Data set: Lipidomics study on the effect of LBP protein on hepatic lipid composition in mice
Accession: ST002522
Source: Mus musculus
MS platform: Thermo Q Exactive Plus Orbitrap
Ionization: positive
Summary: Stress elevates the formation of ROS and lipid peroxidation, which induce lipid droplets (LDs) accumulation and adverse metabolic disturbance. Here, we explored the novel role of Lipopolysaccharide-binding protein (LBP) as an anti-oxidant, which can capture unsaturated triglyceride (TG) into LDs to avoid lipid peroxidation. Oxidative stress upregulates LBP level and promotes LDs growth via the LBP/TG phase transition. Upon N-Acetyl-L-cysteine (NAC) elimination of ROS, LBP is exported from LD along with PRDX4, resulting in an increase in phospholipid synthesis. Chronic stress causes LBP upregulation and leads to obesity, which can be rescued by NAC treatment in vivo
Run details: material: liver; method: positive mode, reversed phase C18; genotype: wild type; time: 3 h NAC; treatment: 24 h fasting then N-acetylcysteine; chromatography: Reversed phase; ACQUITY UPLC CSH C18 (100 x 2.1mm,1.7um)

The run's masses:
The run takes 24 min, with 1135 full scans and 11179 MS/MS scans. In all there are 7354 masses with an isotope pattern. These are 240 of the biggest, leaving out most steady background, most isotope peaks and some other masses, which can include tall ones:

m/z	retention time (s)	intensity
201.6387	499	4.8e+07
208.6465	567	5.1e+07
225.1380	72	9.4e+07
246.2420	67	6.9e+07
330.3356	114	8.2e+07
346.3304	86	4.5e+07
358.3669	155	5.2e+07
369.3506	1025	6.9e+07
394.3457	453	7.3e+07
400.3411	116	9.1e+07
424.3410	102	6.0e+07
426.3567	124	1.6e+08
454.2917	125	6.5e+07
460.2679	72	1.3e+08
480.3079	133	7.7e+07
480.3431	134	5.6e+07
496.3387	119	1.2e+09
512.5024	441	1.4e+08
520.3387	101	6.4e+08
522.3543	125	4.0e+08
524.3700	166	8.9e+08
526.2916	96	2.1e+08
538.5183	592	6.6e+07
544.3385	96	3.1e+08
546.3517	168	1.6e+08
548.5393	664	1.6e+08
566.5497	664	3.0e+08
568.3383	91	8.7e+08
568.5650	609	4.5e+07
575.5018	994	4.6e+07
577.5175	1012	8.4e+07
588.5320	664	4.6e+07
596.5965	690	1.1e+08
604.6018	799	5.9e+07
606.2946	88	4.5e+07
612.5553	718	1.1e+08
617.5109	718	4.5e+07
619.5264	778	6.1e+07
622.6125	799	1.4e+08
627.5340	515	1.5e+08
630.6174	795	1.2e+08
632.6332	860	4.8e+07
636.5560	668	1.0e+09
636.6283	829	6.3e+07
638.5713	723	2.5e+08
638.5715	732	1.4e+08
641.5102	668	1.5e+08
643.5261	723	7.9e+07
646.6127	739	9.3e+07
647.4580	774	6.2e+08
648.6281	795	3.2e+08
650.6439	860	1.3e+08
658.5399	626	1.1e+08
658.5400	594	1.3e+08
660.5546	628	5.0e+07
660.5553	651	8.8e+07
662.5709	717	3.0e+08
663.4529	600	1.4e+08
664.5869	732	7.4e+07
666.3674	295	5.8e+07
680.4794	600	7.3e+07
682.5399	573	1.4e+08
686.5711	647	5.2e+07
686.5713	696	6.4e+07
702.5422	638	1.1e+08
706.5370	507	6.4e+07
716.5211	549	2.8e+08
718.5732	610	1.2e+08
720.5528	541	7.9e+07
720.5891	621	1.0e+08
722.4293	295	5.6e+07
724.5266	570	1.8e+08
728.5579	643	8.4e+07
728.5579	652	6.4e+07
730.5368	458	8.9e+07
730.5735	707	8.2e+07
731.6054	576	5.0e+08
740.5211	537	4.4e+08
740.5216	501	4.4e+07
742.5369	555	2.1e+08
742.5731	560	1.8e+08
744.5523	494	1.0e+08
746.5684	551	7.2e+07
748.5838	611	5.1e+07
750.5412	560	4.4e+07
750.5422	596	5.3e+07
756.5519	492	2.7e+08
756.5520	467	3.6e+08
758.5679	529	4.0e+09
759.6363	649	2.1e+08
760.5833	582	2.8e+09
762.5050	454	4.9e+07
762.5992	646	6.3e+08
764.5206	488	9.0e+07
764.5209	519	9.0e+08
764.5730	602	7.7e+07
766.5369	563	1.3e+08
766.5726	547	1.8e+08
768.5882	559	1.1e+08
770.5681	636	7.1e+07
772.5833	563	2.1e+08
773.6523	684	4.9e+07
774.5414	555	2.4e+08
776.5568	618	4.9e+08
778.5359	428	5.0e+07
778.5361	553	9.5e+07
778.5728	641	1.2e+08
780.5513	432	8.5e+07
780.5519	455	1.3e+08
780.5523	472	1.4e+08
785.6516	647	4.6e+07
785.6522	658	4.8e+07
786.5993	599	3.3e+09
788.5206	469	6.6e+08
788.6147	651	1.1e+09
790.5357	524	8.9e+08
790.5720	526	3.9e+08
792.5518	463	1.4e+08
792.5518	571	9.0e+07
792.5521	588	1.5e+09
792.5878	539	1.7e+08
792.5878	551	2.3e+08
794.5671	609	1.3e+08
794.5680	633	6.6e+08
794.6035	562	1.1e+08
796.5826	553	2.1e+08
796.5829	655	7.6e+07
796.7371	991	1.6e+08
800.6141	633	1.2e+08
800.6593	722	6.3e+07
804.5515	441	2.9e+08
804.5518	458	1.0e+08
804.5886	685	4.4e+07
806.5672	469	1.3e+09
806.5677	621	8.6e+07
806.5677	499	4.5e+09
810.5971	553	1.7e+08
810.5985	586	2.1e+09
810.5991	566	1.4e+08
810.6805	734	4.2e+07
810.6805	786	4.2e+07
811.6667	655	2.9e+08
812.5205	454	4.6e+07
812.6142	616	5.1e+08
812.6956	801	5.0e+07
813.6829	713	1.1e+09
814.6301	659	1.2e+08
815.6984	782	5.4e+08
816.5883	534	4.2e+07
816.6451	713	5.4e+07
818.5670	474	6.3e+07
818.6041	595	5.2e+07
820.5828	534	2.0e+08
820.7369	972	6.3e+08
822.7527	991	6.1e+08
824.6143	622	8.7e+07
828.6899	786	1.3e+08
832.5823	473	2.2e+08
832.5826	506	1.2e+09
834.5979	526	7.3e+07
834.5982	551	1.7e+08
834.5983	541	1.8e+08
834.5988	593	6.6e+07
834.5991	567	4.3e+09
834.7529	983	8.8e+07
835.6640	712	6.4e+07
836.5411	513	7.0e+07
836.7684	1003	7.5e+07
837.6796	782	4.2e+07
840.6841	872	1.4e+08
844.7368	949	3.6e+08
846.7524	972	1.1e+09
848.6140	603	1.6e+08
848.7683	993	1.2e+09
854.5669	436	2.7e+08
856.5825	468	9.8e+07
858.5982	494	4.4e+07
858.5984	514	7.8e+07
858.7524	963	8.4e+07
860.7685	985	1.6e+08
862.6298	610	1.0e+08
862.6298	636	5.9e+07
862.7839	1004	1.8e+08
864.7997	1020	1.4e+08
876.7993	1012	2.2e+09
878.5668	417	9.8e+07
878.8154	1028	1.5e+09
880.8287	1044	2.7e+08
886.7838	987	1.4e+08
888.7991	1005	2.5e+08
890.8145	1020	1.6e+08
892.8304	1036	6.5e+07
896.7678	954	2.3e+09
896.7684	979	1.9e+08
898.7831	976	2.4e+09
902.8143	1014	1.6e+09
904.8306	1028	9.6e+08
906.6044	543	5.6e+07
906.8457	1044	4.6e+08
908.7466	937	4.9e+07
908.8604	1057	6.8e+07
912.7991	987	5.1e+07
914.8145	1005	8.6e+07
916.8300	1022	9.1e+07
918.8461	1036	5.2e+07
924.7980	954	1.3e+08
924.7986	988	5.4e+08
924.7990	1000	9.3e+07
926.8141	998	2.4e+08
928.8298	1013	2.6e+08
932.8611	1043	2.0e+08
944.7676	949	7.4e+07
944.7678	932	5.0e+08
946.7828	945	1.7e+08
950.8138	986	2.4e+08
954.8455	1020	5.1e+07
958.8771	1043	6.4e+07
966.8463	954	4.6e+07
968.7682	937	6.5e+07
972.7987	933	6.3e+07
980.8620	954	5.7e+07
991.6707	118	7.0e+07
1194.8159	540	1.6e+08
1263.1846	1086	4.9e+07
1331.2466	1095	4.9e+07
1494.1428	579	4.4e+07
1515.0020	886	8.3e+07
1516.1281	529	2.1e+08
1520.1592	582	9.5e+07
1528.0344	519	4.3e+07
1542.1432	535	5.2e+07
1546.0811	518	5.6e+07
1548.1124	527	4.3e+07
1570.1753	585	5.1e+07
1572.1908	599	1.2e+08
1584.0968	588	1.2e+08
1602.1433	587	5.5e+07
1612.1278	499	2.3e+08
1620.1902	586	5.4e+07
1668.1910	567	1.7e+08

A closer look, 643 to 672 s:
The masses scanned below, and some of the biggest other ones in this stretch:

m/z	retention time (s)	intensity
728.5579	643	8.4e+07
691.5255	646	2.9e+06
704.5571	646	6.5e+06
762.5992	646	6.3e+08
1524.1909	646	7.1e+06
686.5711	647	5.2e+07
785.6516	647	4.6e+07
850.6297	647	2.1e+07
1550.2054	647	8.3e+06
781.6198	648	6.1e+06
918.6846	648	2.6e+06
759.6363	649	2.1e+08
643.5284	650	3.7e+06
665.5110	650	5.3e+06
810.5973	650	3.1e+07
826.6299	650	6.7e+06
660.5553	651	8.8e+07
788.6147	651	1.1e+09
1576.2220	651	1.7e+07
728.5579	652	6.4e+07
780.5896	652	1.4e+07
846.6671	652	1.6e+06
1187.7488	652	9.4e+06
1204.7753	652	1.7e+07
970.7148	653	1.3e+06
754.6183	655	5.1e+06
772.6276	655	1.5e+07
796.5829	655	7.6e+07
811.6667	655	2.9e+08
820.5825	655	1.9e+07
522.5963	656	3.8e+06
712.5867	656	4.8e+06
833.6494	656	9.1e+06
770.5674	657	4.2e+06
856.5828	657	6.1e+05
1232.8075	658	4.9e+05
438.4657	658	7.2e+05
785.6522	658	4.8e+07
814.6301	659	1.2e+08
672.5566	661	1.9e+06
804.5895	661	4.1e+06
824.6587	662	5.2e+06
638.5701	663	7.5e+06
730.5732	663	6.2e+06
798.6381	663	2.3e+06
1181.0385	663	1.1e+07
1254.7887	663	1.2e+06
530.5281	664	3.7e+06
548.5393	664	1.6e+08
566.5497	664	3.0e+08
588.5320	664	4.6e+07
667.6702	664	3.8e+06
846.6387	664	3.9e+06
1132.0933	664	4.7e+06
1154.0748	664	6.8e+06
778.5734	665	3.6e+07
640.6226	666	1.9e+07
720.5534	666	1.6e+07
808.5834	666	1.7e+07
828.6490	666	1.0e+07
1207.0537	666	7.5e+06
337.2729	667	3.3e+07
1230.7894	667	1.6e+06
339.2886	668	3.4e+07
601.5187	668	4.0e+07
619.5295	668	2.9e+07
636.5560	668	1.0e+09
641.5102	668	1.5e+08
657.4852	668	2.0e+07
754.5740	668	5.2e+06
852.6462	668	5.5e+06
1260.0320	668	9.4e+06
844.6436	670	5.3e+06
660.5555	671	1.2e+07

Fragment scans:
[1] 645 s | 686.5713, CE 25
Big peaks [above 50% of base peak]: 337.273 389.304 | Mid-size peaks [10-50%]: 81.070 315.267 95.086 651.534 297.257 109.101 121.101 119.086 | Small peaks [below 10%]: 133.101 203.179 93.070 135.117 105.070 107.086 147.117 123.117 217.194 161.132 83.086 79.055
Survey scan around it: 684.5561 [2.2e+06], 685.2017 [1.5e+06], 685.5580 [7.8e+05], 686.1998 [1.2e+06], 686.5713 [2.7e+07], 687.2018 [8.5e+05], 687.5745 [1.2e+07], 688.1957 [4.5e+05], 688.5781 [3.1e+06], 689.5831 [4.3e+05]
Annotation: [M+NH4]+ of DG 18:2_22:4, C43H72O5 (rule-based lipid annotation).
Fragment ions: 79.055 = C6H7+ | 81.070 = C6H9+ | 83.086 = C6H11+ | 93.070 = C7H9+ | 95.086 = C7H11+ | 105.070 = C8H9+ | 107.086 = C8H11+ | 109.101 = C8H13+ | 119.086 = C9H11+ | 121.101 = C9H13+ | 123.117 = C9H15+ | 133.101 = C10H13+ | 135.117 = C10H15+ | 147.117 = C11H15+ | 161.132 = C12H17+ | 203.179 = C15H23+ | 217.194 = C16H25+ | 315.267 = C22H35O+ | 389.304 = C25H41O3+ | 651.534 = C43H71O4+ (loss of H2O + NH3)

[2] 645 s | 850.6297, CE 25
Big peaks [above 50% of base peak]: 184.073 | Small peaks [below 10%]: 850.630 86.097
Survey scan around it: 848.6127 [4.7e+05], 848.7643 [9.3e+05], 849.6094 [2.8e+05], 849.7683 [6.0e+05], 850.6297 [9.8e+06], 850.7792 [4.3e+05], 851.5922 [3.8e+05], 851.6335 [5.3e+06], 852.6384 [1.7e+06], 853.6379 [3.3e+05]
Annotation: Likely formula C49H88NO8P ([M+H]+, ion C49H89NO8P+). Class: Glycerophospholipids.
Fragment ions: 86.097 = C5H12N+ | 184.073 = C5H15NO4P+ | 850.630 = precursor

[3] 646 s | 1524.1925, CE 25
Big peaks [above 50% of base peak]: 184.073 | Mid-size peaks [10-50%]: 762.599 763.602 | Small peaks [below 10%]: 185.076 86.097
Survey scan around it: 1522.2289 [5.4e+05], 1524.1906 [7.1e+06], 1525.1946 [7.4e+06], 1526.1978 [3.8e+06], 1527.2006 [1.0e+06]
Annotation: Likely the lipid PC 34:0 (C42H84NO8P, [2M+H]+). This ion alone may not settle the call.
Fragment ions: 184.073 = C5H15NO4P+

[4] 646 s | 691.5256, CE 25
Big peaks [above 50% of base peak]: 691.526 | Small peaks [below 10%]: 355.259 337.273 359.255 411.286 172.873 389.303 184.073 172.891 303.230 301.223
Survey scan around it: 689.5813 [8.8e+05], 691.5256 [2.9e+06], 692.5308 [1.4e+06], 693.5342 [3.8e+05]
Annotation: Comes out with scan 1, and the two masses fit one molecule, C43H72O5, as [M+NH4]+ there and [M+Na]+ here. So this ion is probably C43H72NaO5+.
Fragment ions: 303.230 = C18H32NaO2+ | 359.255 = C21H36NaO3+ | 389.303 = C23H42NaO3+ | 411.286 = C25H40NaO3+ | 691.526 = precursor

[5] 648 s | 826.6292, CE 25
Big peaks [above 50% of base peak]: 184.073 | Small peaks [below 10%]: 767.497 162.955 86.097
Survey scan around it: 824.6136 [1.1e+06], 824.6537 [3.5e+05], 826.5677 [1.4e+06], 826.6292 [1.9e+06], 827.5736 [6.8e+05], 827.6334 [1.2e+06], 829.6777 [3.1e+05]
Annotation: Ion formula C47H89NO8P+; adduct and structure open. Class: Glycerophospholipids.
Fragment ions: 86.097 = C5H12N+ | 184.073 = C5H15NO4P+

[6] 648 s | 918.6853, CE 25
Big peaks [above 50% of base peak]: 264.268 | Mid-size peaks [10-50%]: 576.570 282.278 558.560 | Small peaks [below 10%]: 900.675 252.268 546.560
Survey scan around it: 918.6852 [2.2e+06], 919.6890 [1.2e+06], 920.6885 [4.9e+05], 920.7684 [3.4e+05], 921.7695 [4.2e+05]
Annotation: Likely formula C50H95NO13 ([M+H]+, ion C50H96NO13+). Class: Sphingolipids.
Fragment ions: 252.268 = C17H34N+ | 264.268 = C18H34N+ | 282.278 = C18H36NO+ | 558.560 = C38H72NO+ | 576.570 = C38H74NO2+ | 900.675 = C50H94NO12+ (loss of H2O)

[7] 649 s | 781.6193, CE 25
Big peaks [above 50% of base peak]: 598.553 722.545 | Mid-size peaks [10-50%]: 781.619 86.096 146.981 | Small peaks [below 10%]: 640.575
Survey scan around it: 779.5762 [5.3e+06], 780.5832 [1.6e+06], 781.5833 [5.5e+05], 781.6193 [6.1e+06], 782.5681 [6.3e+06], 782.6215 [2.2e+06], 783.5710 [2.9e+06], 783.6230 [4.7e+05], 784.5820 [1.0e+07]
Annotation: Likely formula C43H87N2O6P ([M+Na]+, ion C43H87N2NaO6P+). Class: Sphingolipids.
Fragment ions: 86.096 = C5H12N+ | 146.981 = C2H5NaO4P+ | 598.553 = C38H73NNaO2+ | 722.545 = C40H78NNaO6P+ (loss of C3H9N) | 781.619 = precursor

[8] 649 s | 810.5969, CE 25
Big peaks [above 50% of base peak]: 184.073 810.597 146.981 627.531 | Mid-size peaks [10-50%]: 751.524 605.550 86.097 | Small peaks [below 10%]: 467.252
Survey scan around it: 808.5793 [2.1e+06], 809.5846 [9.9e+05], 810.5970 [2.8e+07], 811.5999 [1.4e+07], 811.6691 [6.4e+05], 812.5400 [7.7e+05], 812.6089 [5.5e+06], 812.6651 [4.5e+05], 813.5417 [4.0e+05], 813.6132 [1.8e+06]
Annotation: Ion formula C44H86NNaO8P+; adduct and structure open. Class: Glycerophospholipids.
Fragment ions: 86.097 = C5H12N+ | 146.981 = C2H5NaO4P+ | 627.531 = C39H72NaO4+ | 751.524 = C41H77NaO8P+ (loss of C3H9N) | 810.597 = precursor

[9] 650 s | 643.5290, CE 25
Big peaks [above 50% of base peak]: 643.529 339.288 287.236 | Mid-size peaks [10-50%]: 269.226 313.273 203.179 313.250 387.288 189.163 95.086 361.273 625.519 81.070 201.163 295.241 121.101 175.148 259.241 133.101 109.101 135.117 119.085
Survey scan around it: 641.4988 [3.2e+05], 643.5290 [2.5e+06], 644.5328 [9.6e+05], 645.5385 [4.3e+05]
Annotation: Likely formula C41H70O5 ([M+H]+, ion C41H71O5+). Class: Glycerolipids.
Fragment ions: 81.070 = C6H9+ | 95.086 = C7H11+ | 109.101 = C8H13+ | 119.085 = C9H11+ | 121.101 = C9H13+ | 133.101 = C10H13+ | 135.117 = C10H15+ | 175.148 = C13H19+ | 189.163 = C14H21+ | 201.163 = C15H21+ | 203.179 = C15H23+ | 259.241 = C19H31+ | 269.226 = C20H29+ | 287.236 = C20H31O+ | 295.241 = C22H31+ | 313.273 = C19H37O3+ | 339.288 = C21H39O3+ | 625.519 = C41H69O4+ (loss of H2O) | 643.529 = precursor

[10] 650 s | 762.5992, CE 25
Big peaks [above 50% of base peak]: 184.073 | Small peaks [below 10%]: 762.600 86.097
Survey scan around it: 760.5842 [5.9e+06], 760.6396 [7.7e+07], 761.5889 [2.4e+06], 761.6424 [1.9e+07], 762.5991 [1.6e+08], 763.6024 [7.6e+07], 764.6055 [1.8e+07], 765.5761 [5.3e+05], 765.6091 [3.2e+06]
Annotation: Elutes with scan 3, and together they fit one molecule, C42H84NO8P, as [2M+H]+ there and [M+H]+ here. Lipid PC 34:0 (C42H84NO8P, [M+H]+); chains and positions are not fixed.
Fragment ions: 184.073 = C5H15NO4P+ | 762.600 = precursor

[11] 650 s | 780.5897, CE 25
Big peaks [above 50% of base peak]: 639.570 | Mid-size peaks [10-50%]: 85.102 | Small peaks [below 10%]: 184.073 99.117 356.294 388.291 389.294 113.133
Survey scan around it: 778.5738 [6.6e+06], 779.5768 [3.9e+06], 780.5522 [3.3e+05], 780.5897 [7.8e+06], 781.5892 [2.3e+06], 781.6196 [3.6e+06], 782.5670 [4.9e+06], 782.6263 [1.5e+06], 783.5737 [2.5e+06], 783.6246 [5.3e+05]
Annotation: Ion formula C45H83NO7P+; adduct and structure open. Class: Glycerophospholipids.
Fragment ions: 85.102 = C6H13+ | 99.117 = C7H15+ | 184.073 = C5H15NO4P+ | 356.294 = C24H38NO+ | 639.570 = C43H75O3+

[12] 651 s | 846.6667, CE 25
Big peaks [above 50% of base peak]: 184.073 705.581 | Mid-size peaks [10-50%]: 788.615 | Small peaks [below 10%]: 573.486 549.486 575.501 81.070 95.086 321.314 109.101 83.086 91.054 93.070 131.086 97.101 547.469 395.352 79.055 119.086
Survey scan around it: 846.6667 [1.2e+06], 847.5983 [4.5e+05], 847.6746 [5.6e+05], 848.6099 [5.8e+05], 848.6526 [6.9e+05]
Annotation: By mass alone: 95.086 C7H11+, 81.070 C6H9+. No confident formula. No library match.

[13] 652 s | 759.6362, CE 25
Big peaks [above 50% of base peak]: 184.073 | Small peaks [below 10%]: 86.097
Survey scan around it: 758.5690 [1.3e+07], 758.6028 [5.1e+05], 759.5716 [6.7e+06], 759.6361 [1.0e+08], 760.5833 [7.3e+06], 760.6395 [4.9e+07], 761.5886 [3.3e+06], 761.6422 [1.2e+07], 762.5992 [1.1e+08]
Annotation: Comes out with scan 7, and together they fit one molecule, C43H87N2O6P, as [M+Na]+ there and [M+H]+ here. Lipid SM 38:1;O2 (C43H87N2O6P, [M+H]+); chains and positions are not fixed.
Fragment ions: 86.097 = C5H12N+ | 184.073 = C5H15NO4P+

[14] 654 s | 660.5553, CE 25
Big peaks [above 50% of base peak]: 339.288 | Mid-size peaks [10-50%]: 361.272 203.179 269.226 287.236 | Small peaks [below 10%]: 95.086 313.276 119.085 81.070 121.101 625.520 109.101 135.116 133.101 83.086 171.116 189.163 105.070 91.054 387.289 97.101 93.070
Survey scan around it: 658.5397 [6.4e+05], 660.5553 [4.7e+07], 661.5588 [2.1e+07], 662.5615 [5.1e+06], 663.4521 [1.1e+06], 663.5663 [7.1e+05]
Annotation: Appears at about the same time as scan 9, and the two masses fit one molecule, C41H70O5, as [M+H]+ there and [M+NH4]+ here. Level 3: DG 18:1_20:4 | C41H70O5 | [M+NH4]+. Double-bond positions are not determined.
Fragment ions: 81.070 = C6H9+ | 83.086 = C6H11+ | 95.086 = C7H11+ | 109.101 = C8H13+ | 119.085 = C9H11+ | 121.101 = C9H13+ | 133.101 = C10H13+ | 171.116 = C13H15+ | 203.179 = C15H23+ | 269.226 = C20H29+ | 287.236 = C20H31O+ | 339.288 = C21H39O3+ | 625.520 = C41H69O4+ (loss of H2O + NH3)

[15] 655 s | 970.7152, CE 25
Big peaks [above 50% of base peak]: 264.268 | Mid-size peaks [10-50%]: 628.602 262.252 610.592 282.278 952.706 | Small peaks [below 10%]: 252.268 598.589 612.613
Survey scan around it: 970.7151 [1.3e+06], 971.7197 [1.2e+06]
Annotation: Likely formula C54H99NO13 ([M+H]+, ion C54H100NO13+). Class: Sphingolipids.
Fragment ions: 252.268 = C17H34N+ | 262.252 = C18H32N+ | 264.268 = C18H34N+ | 610.592 = C42H76NO+ | 628.602 = C42H78NO2+

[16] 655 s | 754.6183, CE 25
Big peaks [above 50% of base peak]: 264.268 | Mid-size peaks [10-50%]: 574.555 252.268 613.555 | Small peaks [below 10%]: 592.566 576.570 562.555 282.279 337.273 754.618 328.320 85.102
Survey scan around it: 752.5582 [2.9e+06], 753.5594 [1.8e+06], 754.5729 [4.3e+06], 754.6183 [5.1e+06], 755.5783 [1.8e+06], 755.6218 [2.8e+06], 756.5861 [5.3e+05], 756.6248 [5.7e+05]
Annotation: The fragments point to hexosylceramide: HexCer 18:1;O2/20:1, C44H83NO8, [M+H]+. Double-bond positions are not determined.
Fragment ions: 85.102 = C6H13+ | 252.268 = C17H34N+ | 264.268 = C18H34N+ | 282.279 = C18H36NO+ | 337.273 = C21H37O3+ | 562.555 = C37H72NO2+ | 574.555 = C38H72NO2+ | 576.570 = C38H74NO2+ | 592.566 = C38H74NO3+ | 613.555 = C41H73O3+ | 754.618 = precursor

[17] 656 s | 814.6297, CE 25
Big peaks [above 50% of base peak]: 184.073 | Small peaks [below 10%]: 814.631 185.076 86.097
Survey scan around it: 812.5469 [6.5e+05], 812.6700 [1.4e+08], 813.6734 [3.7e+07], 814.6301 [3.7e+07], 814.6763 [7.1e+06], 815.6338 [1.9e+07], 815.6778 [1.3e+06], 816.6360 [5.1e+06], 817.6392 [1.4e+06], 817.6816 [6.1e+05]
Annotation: Level 3: PC 38:2 | C46H88NO8P | [M+H]+.
Fragment ions: 184.073 = C5H15NO4P+ | 814.631 = precursor

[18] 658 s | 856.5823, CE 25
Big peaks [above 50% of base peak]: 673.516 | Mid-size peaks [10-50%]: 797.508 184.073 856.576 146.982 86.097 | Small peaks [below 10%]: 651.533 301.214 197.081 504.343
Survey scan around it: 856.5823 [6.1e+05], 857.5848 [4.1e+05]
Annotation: A weak lead: PC 40:6, C48H84NO8P, [M+Na]+. This ion alone may not settle the call.
Fragment ions: 86.097 = C5H12N+ | 146.982 = C2H5NaO4P+ | 301.214 = C18H30NaO2+ | 797.508 = C45H75NaO8P+ (loss of C3H9N) | 856.576 = precursor

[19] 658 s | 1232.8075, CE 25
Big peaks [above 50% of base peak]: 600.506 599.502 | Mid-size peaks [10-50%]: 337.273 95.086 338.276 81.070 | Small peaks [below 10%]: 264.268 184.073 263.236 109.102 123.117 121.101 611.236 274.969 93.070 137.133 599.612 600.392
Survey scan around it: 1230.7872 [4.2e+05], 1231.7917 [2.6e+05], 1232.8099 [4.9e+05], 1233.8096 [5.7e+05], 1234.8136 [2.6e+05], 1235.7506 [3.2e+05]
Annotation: By mass alone: 109.102 C8H13+, 95.086 C7H11+, 81.070 C6H9+. No confident formula. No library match.

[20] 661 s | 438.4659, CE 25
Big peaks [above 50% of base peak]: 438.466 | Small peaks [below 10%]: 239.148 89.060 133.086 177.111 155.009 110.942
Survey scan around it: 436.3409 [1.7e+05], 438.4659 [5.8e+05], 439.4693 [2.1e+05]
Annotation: By mass alone: 133.086 C6H13O3+, 89.060 C4H9O2+. No confident formula. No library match.

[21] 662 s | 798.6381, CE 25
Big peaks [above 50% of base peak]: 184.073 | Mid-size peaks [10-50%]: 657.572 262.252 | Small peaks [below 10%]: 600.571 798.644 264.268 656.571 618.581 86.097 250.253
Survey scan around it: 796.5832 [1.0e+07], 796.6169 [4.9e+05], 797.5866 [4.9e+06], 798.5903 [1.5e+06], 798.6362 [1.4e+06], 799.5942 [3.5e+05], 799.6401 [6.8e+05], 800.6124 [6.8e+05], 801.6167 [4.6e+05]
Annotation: Likely formula C46H88NO7P ([M+H]+, ion C46H89NO7P+). Class: Glycerophospholipids.
Fragment ions: 184.073 = C5H15NO4P+ | 262.252 = C18H32N+ | 264.268 = C18H34N+ | 600.571 = C40H74NO2+ | 798.644 = precursor

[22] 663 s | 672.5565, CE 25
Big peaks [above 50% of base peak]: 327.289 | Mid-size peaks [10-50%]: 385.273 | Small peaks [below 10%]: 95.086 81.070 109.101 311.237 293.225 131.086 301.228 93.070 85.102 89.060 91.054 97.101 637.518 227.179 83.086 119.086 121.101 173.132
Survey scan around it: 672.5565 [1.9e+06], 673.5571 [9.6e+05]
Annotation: [M+NH4]+ of DG 17:0_22:6, C42H70O5 (rule-based lipid annotation).
Fragment ions: 81.070 = C6H9+ | 85.102 = C6H13+ | 93.070 = C7H9+ | 95.086 = C7H11+ | 109.101 = C8H13+ | 131.086 = C10H11+ | 311.237 = C22H31O+ | 327.289 = C20H39O3+ | 385.273 = C25H37O3+

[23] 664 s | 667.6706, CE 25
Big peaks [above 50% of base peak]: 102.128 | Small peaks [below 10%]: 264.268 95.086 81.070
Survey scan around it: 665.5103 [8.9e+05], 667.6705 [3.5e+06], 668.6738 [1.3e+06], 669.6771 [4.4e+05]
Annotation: Ion C42H87N2O3+; neutral C42H86N2O3, RDBE 1; structure open.
Fragment ions: 102.128 = C6H16N+ | 264.268 = C18H34N+

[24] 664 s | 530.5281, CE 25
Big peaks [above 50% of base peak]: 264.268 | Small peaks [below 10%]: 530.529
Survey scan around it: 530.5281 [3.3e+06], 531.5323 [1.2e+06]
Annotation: Ion formula C36H68NO+; adduct and structure open.
Fragment ions: 264.268 = C18H34N+ | 530.529 = precursor

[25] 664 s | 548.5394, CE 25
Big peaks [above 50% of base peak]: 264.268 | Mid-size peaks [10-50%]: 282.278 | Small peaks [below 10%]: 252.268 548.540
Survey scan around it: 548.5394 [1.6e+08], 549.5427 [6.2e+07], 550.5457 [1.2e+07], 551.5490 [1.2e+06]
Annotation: Ion formula C36H70NO2+; adduct and structure open. Class: Sphingolipids.
Fragment ions: 252.268 = C17H34N+ | 264.268 = C18H34N+ | 282.278 = C18H36NO+ | 548.540 = precursor

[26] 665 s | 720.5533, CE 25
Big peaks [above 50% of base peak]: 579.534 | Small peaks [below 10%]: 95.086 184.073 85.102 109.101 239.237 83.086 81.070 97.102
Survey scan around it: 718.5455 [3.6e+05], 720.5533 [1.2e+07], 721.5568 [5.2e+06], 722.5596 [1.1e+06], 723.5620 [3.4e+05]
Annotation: Fragments are those of a phosphatidylethanolamine. Mass fits PE 34:0, C39H78NO8P, as [M+H]+.
Fragment ions: 85.102 = C6H13+ | 95.086 = C7H11+ | 579.534 = C37H71O4+

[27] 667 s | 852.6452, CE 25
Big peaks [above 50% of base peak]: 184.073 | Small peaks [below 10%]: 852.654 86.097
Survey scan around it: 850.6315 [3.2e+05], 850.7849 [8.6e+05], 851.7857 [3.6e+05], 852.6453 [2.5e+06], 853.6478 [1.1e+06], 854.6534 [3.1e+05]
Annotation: Best ion formula, uncertain: C49H91NO8P+.
Fragment ions: 86.097 = C5H12N+ | 184.073 = C5H15NO4P+ | 852.654 = precursor

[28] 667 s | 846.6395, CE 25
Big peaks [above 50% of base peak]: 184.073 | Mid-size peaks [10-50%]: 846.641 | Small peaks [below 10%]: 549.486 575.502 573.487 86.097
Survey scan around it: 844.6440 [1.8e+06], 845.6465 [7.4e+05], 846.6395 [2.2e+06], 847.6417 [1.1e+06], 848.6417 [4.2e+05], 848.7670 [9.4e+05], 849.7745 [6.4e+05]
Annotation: Lipid: PC O-42:7 (C50H88NO7P, [M+H]+).
Fragment ions: 86.097 = C5H12N+ | 184.073 = C5H15NO4P+ | 573.487 = C37H65O4+ | 575.502 = C37H67O4+ | 846.641 = precursor

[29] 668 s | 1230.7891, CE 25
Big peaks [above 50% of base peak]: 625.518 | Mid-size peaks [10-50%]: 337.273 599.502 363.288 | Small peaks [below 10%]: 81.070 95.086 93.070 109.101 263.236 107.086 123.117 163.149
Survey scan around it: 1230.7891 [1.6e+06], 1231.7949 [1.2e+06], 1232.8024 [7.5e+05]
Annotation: By mass alone: 95.086 C7H11+, 81.070 C6H9+. No confident formula. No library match.

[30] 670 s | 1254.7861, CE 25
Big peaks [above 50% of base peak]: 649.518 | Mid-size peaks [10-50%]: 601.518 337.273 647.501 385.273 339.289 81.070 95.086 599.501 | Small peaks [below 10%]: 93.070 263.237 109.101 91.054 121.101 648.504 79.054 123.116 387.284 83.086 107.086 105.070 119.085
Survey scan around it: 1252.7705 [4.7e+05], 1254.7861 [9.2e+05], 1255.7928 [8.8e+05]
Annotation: By mass alone: 123.116 C9H15+, 121.101 C9H13+, 109.101 C8H13+, 95.086 C7H11+, 93.070 C7H9+, 91.054 C7H7+, 83.086 C6H11+, 81.070 C6H9+, 79.054 C6H7+. No confident formula. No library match.

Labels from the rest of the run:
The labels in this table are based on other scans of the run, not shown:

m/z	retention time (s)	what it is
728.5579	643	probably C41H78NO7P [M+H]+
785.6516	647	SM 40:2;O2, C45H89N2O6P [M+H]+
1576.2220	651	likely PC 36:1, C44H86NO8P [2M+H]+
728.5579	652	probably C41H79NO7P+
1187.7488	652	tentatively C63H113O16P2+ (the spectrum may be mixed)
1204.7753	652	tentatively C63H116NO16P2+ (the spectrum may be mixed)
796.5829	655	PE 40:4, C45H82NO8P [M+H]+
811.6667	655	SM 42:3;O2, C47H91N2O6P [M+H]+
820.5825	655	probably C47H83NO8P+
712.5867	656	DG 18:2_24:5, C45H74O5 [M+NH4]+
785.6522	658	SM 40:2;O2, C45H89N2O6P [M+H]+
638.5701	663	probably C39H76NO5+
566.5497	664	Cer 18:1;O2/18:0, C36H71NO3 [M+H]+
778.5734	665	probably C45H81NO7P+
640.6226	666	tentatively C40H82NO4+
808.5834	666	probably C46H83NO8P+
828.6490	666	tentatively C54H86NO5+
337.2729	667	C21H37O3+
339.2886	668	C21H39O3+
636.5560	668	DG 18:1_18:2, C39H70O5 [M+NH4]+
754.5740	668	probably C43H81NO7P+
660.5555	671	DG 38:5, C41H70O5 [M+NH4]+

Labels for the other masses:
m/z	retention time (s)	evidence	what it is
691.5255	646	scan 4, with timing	probably [M+Na]+ of the molecule that gives 686.5711 (DG 18:2_22:4)
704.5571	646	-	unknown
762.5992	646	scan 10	PC 34:0, C42H84NO8P [M+H]+
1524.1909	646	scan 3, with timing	probably [2M+H]+ of the molecule that gives 762.5992 (PC 34:0)
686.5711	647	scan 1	DG 18:2_22:4, C43H72O5 [M+NH4]+
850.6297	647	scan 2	probably C49H88NO8P [M+H]+
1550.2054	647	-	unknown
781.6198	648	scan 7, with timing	probably [M+Na]+ of the molecule that gives 759.6363 (SM 38:1;O2)
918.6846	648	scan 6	probably C50H95NO13 [M+H]+
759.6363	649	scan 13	SM 38:1;O2, C43H87N2O6P [M+H]+
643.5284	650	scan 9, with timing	probably [M+H]+ of the molecule that gives 660.5553 (DG 18:1_20:4)
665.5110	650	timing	probably [M+Na]+ of the molecule that gives 660.5553 (DG 18:1_20:4)
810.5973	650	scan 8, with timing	probably [M+Na]+ of the molecule that gives 1576.2220 (likely PC 36:1)
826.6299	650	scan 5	C47H89NO8P+
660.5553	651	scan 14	DG 18:1_20:4, C41H70O5 [M+NH4]+
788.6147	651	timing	probably [M+H]+ of the molecule that gives 1576.2220 (likely PC 36:1)
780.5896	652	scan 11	C45H83NO7P+
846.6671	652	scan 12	unknown
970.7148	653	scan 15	probably C54H99NO13 [M+H]+
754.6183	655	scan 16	HexCer 18:1;O2/20:1, C44H83NO8 [M+H]+
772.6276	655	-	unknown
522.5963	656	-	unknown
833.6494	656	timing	probably [M+Na]+ of the molecule that gives 811.6667 (SM 42:3;O2)
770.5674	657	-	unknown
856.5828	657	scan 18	tentatively PC 40:6, C48H84NO8P [M+Na]+
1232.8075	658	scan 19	unknown
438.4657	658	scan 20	unknown
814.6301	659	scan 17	PC 38:2, C46H88NO8P [M+H]+
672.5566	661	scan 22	DG 17:0_22:6, C42H70O5 [M+NH4]+
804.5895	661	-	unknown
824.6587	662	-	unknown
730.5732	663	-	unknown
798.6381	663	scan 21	probably C46H88NO7P [M+H]+
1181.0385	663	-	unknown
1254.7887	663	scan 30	unknown
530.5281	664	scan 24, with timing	probably [M+H-2H2O]+ of the molecule that gives 566.5497 (Cer 18:1;O2/18:0)
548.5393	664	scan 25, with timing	probably [M+H-H2O]+ of the molecule that gives 566.5497 (Cer 18:1;O2/18:0)
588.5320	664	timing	probably [M+Na]+ of the molecule that gives 566.5497 (Cer 18:1;O2/18:0)
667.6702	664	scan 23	C42H87N2O3+
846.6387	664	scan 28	PC O-42:7, C50H88NO7P [M+H]+
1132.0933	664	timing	probably [2M+H]+ of the molecule that gives 566.5497 (Cer 18:1;O2/18:0)
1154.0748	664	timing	probably [2M+Na]+ of the molecule that gives 566.5497 (Cer 18:1;O2/18:0)
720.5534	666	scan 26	PE 34:0, C39H78NO8P [M+H]+
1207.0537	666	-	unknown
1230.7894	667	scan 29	unknown
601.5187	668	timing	probably [M+H-H2O]+ of the molecule that gives 636.5560 (DG 18:1_18:2)
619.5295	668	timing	probably [M+H]+ of the molecule that gives 636.5560 (DG 18:1_18:2)
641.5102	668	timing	probably [M+Na]+ of the molecule that gives 636.5560 (DG 18:1_18:2)
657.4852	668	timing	probably [M+K]+ of the molecule that gives 636.5560 (DG 18:1_18:2)
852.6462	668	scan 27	tentatively C49H91NO8P+
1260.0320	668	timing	probably [2M+Na]+ of the molecule that gives 636.5560 (DG 18:1_18:2)
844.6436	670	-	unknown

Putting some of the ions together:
- At 646 s, 2 masses probably come from one molecule, PC 34:0 (C42H84NO8P): 762.5992 [M+H]+ and 1524.1909 [2M+H]+.
- At 647 s, 2 masses probably come from one molecule, DG 18:2_22:4 (C43H72O5): 686.5711 [M+NH4]+ and 691.5255 [M+Na]+.
- At 649 s, 2 masses probably come from one molecule, SM 38:1;O2 (C43H87N2O6P): 759.6363 [M+H]+ and 781.6198 [M+Na]+.
- At 651 s, 3 masses probably come from one molecule, DG 18:1_20:4 (C41H70O5): 660.5553 [M+NH4]+, 643.5284 [M+H]+ and 665.5110 [M+Na]+.
- At 651 s, 3 masses probably come from one molecule, likely PC 36:1 (C44H86NO8P): 1576.2220 [2M+H]+, 788.6147 [M+H]+ and 810.5973 [M+Na]+.
- At 655 s, 2 masses probably come from one molecule, SM 42:3;O2 (C47H91N2O6P): 811.6667 [M+H]+ and 833.6494 [M+Na]+.
- At 664 s, 6 masses probably come from one molecule, Cer 18:1;O2/18:0 (C36H71NO3): 566.5497 [M+H]+, 588.5320 [M+Na]+, 548.5393 [M+H-H2O]+, 530.5281 [M+H-2H2O]+, 1132.0933 [2M+H]+ and 1154.0748 [2M+Na]+.
- At 668 s, 6 masses probably come from one molecule, DG 18:1_18:2 (C39H70O5): 636.5560 [M+NH4]+, 619.5295 [M+H]+, 641.5102 [M+Na]+, 657.4852 [M+K]+, 601.5187 [M+H-H2O]+ and 1260.0320 [2M+Na]+.